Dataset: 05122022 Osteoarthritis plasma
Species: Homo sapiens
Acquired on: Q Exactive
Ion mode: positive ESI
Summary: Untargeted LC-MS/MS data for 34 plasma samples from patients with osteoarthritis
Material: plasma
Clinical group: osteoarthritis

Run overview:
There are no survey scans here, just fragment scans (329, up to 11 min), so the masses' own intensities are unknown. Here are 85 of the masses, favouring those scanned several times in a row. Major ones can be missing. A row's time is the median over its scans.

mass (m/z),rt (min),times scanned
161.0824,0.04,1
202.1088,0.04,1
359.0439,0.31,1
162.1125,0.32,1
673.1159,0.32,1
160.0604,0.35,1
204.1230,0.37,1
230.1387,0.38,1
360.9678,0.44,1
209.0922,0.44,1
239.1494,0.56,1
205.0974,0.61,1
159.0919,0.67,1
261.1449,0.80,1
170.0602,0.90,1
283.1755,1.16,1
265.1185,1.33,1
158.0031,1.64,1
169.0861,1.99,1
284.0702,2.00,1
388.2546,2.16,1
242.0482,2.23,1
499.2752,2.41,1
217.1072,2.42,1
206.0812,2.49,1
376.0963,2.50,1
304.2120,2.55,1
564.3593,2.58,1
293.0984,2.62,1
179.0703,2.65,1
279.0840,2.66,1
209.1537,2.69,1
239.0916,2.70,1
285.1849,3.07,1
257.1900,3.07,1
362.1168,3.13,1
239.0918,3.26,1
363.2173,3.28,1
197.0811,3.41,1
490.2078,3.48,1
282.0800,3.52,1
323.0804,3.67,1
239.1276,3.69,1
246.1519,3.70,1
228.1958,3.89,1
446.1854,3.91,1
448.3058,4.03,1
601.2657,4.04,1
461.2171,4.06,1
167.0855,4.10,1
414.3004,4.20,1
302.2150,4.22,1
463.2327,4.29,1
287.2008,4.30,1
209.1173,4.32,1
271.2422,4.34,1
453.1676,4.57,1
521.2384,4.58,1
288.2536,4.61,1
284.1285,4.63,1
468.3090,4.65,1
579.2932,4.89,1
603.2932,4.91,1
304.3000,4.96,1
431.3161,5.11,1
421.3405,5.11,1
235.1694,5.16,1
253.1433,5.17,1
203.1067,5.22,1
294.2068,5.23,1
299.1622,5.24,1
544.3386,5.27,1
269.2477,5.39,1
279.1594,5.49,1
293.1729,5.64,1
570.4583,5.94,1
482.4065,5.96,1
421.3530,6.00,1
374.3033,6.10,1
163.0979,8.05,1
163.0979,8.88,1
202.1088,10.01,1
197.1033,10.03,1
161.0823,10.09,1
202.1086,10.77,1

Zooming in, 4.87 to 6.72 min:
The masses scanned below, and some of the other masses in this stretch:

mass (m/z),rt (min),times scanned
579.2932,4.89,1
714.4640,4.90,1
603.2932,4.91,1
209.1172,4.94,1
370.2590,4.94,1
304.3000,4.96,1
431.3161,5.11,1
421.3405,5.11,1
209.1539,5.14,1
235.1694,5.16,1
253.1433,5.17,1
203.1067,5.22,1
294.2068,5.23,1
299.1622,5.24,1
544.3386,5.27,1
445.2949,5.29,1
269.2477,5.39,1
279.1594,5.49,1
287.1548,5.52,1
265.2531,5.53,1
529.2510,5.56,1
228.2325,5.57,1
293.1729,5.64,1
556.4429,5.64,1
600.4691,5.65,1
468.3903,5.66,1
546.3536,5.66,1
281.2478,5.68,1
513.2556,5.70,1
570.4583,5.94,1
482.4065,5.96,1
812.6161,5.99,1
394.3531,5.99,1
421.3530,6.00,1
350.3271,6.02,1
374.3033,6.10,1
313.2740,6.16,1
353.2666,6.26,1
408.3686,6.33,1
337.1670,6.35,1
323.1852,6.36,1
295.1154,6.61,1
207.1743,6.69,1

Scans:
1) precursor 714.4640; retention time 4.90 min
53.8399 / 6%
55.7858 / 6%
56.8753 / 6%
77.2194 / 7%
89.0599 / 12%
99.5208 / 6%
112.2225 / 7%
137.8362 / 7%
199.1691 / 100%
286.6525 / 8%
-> Ion formula probably C34H68NO14+. (p = 0.63).
Fragment ions:
  199.1691: C12H23O2+
  89.0599: C4H9O2+

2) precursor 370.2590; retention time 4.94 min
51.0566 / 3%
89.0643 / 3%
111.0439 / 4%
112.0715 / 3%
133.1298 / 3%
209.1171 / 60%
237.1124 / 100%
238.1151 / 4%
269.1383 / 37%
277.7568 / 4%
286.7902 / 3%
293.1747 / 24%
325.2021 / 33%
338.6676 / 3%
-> Ion formula probably C20H36NO5+. (p = 0.60).
Fragment ions:
  325.2021: C18H29O5+
  293.1747: C17H25O4+
  269.1383: C14H21O5+
  209.1171: C12H17O3+

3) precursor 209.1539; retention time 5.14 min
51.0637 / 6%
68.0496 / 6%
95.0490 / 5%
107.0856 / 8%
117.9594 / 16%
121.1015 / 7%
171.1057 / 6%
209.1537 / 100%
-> Ion formula probably C13H21O2+.

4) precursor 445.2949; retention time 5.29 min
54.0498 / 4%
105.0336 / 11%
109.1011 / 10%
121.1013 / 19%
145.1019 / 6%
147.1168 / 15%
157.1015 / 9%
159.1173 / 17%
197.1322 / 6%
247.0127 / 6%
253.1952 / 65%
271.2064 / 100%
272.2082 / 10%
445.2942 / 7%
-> Composition C27H41O5+; not identified further. (p = 1.00). Likely class: Steroids and steroid derivatives.
Fragment ions:
  445.2942: C27H41O5+ precursor
  271.2064: C19H27O+
  253.1952: C19H25+
  197.1322: C15H17+
  159.1173: C12H15+
  157.1015: C12H13+
  147.1168: C11H15+
  145.1019: C11H13+
  121.1013: C9H13+
  109.1011: C8H13+
  105.0336: C7H5O+

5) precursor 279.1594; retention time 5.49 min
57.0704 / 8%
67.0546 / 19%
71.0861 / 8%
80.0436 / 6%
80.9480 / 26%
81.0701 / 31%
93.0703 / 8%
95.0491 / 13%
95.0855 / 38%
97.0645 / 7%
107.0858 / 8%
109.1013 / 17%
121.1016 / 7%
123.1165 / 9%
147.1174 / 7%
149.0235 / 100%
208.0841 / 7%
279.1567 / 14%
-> Tentatively Dibutyl phthalate, CCCCOC(=O)c1ccccc1C(=O)OCCCC or a related isomer (C16H22O4, [M+H]+). (p = 0.64). Likely class: Benzene and substituted derivatives.
Fragment ions:
  279.1567: C16H23O4+ precursor
  149.0235: C8H5O3+
  147.1174: C11H15+
  123.1165: C9H15+
  121.1016: C9H13+
  109.1013: C8H13+
  107.0858: C8H11+
  97.0645: C6H9O+
  95.0855: C7H11+
  95.0491: C6H7O+
  93.0703: C7H9+
  81.0701: C6H9+
  71.0861: C5H11+
  67.0546: C5H7+
  57.0704: C4H9+

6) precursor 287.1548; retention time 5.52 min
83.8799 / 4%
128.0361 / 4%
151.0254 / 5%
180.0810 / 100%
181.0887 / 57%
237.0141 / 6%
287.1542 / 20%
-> Ion C20H19N2+, likely [M+H]+ of C20H18N2; structure open. (p = 0.74).
Fragment ions:
  287.1542: C20H19N2+ precursor
  181.0887: C13H11N+•
  180.0810: C13H10N+

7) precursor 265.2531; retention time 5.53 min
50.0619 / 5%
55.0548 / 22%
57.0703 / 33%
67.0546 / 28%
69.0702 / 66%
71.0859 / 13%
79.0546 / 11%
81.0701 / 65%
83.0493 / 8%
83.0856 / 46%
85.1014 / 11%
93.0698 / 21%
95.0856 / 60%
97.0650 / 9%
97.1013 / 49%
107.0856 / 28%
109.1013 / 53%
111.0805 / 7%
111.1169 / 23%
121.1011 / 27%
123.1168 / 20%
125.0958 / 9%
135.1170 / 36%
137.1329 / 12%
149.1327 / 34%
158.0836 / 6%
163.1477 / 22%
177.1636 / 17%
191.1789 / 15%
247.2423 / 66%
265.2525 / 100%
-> FA 18:1, C18H34O2, [M+H-H2O]+ (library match). (fatty acid).
Fragment ions:
  265.2525: C18H33O+ precursor
  247.2423: C18H31+
  191.1789: C14H23+
  177.1636: C13H21+
  163.1477: C12H19+
  149.1327: C11H17+
  137.1329: C10H17+
  135.1170: C10H15+
  125.0958: C8H13O+
  123.1168: C9H15+
  121.1011: C9H13+
  111.1169: C8H15+
  111.0805: C7H11O+
  109.1013: C8H13+
  107.0856: C8H11+
  97.1013: C7H13+
  97.0650: C6H9O+
  95.0856: C7H11+
  93.0698: C7H9+
  85.1014: C6H13+
  83.0856: C6H11+
  81.0701: C6H9+
  79.0546: C6H7+
  71.0859: C5H11+
  69.0702: C5H9+
  67.0546: C5H7+
  57.0703: C4H9+
  55.0548: C4H7+

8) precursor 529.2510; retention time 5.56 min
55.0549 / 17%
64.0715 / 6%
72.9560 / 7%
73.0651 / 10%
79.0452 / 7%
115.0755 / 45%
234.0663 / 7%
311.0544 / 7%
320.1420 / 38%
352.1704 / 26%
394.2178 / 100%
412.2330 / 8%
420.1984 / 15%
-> Ion C32H34FN2O4+, likely [M+H]+ of C32H33FN2O4; structure open. (p = 0.79). Likely class: Pyrroles. A better scan would help confirm this.
Structure candidates for C32H33FN2O4 [M+H]+, most likely first:
  0.08 COC(=O)CCCCn1c(-c2ccc(F)cc2)c(-c2ccccc2)c(C(=O)Nc2ccc(O)cc2)c1C(C)C (in silico)
  0.03 COC(=O)CCCCn1c(-c2ccc(F)cc2)c(-c2ccccc2)c(C(=O)Nc2ccccc2O)c1C(C)C (in silico)
  0.89 none of these
Fragment ions:
  420.1984: C26H27FNO3+
  115.0755: C6H11O2+
  73.0651: C4H9O+
  55.0549: C4H7+

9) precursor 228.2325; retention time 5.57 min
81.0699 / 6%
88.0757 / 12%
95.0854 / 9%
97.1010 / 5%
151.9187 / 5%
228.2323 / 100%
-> Ion C14H30NO+, likely [M+H]+ of C14H29NO; structure open. (p = 0.91).
Structure candidates for C14H29NO [M+H]+, most likely first:
  0.44 Tetradecanamide, CCCCCCCCCCCCCC(N)=O
  0.03 3,3,5,5-tetramethyl-N-(2-methylpropoxy)cyclohexan-1-amine, CC(C)CONC1CC(C)(C)CC(C)(C)C1
  0.53 none of these
Fragment ions:
  228.2323: C14H30NO+ precursor
  97.1010: C7H13+
  95.0854: C7H11+
  88.0757: C4H10NO+
  81.0699: C6H9+

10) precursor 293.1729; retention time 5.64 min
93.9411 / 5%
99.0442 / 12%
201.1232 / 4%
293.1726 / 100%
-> Ion formula probably C15H26NaO4+. A better scan would help confirm this. (p = 0.77).
Fragment ions:
  293.1726: C15H26NaO4+ precursor
  99.0442: C5H7O2+

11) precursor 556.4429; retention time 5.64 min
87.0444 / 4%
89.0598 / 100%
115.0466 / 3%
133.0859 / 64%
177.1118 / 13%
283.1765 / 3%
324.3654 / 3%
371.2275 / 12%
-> [M+NH4]+ of C28H58O9; probably Octaethylene glycol monododecyl ether, CCCCCCCCCCCCOCCOCCOCCOCCOCCOCCOCCOCCO or a near isomer. (p = 0.74). Likely class: Organooxygen compounds.
Fragment ions:
  371.2275: C16H35O9+
  177.1118: C8H17O4+
  133.0859: C6H13O3+
  89.0598: C4H9O2+
  87.0444: C4H7O2+

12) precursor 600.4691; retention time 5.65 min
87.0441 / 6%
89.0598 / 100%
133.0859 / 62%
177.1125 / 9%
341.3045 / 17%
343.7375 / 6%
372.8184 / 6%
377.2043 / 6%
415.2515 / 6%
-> [M+NH4]+ of C30H62O10; probably Polidocanol, CCCCCCCCCCCCOCCOCCOCCOCCOCCOCCOCCOCCOCCO or a near isomer. (p = 0.86). Likely class: Organooxygen compounds.
Fragment ions:
  177.1125: C8H17O4+
  133.0859: C6H13O3+
  89.0598: C4H9O2+
  87.0441: C4H7O2+

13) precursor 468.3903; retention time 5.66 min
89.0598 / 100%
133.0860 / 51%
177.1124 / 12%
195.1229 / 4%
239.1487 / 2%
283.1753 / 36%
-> Ion C24H54NO7+, likely [M+NH4]+ of C24H50O7; structure open. (p = 0.84). Likely class: Organooxygen compounds.
Structure candidates for C24H50O7 [M+NH4]+, most likely first:
  0.38 Hexaethylene glycol monododecyl ether, CCCCCCCCCCCCOCCOCCOCCOCCOCCOCCO
  0.05 CCCCCCCCCCC(C)OCCOCCOCCOCCOCCOCCO (in silico)
  0.57 none of these
Fragment ions:
  283.1753: C12H27O7+

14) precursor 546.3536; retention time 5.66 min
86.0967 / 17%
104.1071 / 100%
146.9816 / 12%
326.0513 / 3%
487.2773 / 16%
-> Tentatively the lipid LPC 18:0 (C26H54NO7P, [M+Na]+). (p = 0.62).
Fragment ions:
  146.9816: C2H5NaO4P+
  104.1071: C5H14NO+
  86.0967: C5H12N+

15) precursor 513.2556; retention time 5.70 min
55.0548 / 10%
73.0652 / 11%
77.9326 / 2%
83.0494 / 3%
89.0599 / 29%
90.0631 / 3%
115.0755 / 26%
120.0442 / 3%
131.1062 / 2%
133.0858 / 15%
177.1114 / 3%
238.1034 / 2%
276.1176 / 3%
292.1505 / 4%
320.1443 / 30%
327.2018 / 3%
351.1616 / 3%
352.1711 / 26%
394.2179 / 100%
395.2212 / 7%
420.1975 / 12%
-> Ion C32H34FN2O3+, likely [M+H]+ of C32H33FN2O3; structure open. (p = 0.92). Likely class: Pyrroles.
Structure candidates for C32H33FN2O3 [M+H]+, most likely first:
  0.22 COC(=O)CCCCn1c(-c2ccc(F)cc2)c(-c2ccccc2)c(C(=O)Nc2ccccc2)c1C(C)C (in silico)
  0.78 none of these
Fragment ions:
  115.0755: C6H11O2+
  73.0652: C4H9O+
  55.0548: C4H7+

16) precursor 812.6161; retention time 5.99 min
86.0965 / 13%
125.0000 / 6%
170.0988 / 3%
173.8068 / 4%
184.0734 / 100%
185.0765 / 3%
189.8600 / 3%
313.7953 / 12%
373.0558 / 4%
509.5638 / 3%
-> Fragments are those of a phosphatidylcholine. Mass fits PC 38:3, C46H86NO8P, as [M+H]+. Sum composition; the individual chains are not resolved.
Fragment ions:
  184.0734: C5H15NO4P+
  125.0000: C2H6O4P+
  86.0965: C5H12N+

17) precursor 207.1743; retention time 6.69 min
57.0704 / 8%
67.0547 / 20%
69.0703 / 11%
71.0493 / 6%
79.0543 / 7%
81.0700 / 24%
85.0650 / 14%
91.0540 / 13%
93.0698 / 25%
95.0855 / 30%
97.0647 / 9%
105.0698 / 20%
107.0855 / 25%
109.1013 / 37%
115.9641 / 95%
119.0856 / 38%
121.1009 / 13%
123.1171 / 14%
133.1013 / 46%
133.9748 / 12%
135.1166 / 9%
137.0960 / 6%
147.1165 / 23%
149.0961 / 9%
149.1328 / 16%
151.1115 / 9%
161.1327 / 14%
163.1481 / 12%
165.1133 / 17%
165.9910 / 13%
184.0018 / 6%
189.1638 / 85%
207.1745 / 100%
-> Composition C14H23O+; not identified further. (p = 1.00).
Fragment ions:
  207.1745: C14H23O+ precursor
  189.1638: C14H21+
  163.1481: C12H19+
  161.1327: C12H17+
  151.1115: C10H15O+
  149.1328: C11H17+
  149.0961: C10H13O+
  147.1165: C11H15+
  137.0960: C9H13O+
  135.1166: C10H15+
  133.1013: C10H13+
  123.1171: C9H15+
  121.1009: C9H13+
  119.0856: C9H11+
  109.1013: C8H13+
  107.0855: C8H11+
  105.0698: C8H9+
  97.0647: C6H9O+
  95.0855: C7H11+
  93.0698: C7H9+
  91.0540: C7H7+
  85.0650: C5H9O+
  81.0700: C6H9+
  79.0543: C6H7+
  71.0493: C4H7O+
  69.0703: C5H9+
  67.0547: C5H7+
  57.0704: C4H9+

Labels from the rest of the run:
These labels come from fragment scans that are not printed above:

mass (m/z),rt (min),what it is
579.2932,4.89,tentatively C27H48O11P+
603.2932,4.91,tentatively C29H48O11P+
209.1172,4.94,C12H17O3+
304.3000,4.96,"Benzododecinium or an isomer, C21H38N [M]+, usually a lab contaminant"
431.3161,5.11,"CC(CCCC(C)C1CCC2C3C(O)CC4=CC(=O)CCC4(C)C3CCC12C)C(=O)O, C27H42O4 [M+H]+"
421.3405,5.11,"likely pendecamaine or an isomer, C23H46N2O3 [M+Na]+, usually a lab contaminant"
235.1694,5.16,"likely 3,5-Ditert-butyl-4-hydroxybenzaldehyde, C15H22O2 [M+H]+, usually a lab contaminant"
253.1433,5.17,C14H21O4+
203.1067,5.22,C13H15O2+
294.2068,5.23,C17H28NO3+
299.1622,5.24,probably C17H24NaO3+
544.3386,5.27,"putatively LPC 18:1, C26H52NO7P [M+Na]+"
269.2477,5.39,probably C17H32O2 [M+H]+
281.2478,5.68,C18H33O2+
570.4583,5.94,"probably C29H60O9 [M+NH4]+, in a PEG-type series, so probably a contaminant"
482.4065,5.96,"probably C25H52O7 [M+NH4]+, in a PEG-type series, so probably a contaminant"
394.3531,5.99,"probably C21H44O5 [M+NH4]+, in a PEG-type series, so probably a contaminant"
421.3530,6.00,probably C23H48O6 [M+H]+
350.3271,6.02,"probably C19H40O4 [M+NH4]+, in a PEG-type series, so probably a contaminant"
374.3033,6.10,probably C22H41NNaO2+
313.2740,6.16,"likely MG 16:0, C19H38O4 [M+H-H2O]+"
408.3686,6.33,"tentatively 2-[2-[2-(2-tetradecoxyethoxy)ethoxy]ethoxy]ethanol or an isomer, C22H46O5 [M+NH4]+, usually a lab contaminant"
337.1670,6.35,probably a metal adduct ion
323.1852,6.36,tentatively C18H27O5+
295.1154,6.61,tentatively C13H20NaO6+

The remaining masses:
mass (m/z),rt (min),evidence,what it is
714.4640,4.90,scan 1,tentatively C34H68NO14+
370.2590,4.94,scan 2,tentatively C20H36NO5+
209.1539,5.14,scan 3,tentatively C13H21O2+
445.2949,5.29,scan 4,C27H41O5+
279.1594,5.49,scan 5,"tentatively Dibutyl phthalate or an isomer, C16H22O4 [M+H]+, usually a lab contaminant"
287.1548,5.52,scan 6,probably C20H18N2 [M+H]+
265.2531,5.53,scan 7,"putatively FA 18:1, C18H34O2 [M+H-H2O]+"
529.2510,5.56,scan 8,probably C32H33FN2O4 [M+H]+
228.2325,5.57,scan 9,probably C14H29NO [M+H]+
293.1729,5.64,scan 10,tentatively C15H26NaO4+
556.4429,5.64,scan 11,"likely Octaethylene glycol monododecyl ether or an isomer, C28H58O9 [M+NH4]+, usually a lab contaminant"
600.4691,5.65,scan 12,"likely Polidocanol or an isomer, C30H62O10 [M+NH4]+, usually a lab contaminant"
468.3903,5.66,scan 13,"probably C24H50O7 [M+NH4]+, in a PEG-type series, so probably a contaminant"
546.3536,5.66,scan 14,"tentatively LPC 18:0, C26H54NO7P [M+Na]+"
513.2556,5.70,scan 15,probably C32H33FN2O3 [M+H]+
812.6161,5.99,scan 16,"PC 38:3, C46H86NO8P [M+H]+"
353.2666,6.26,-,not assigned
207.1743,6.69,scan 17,C14H23O+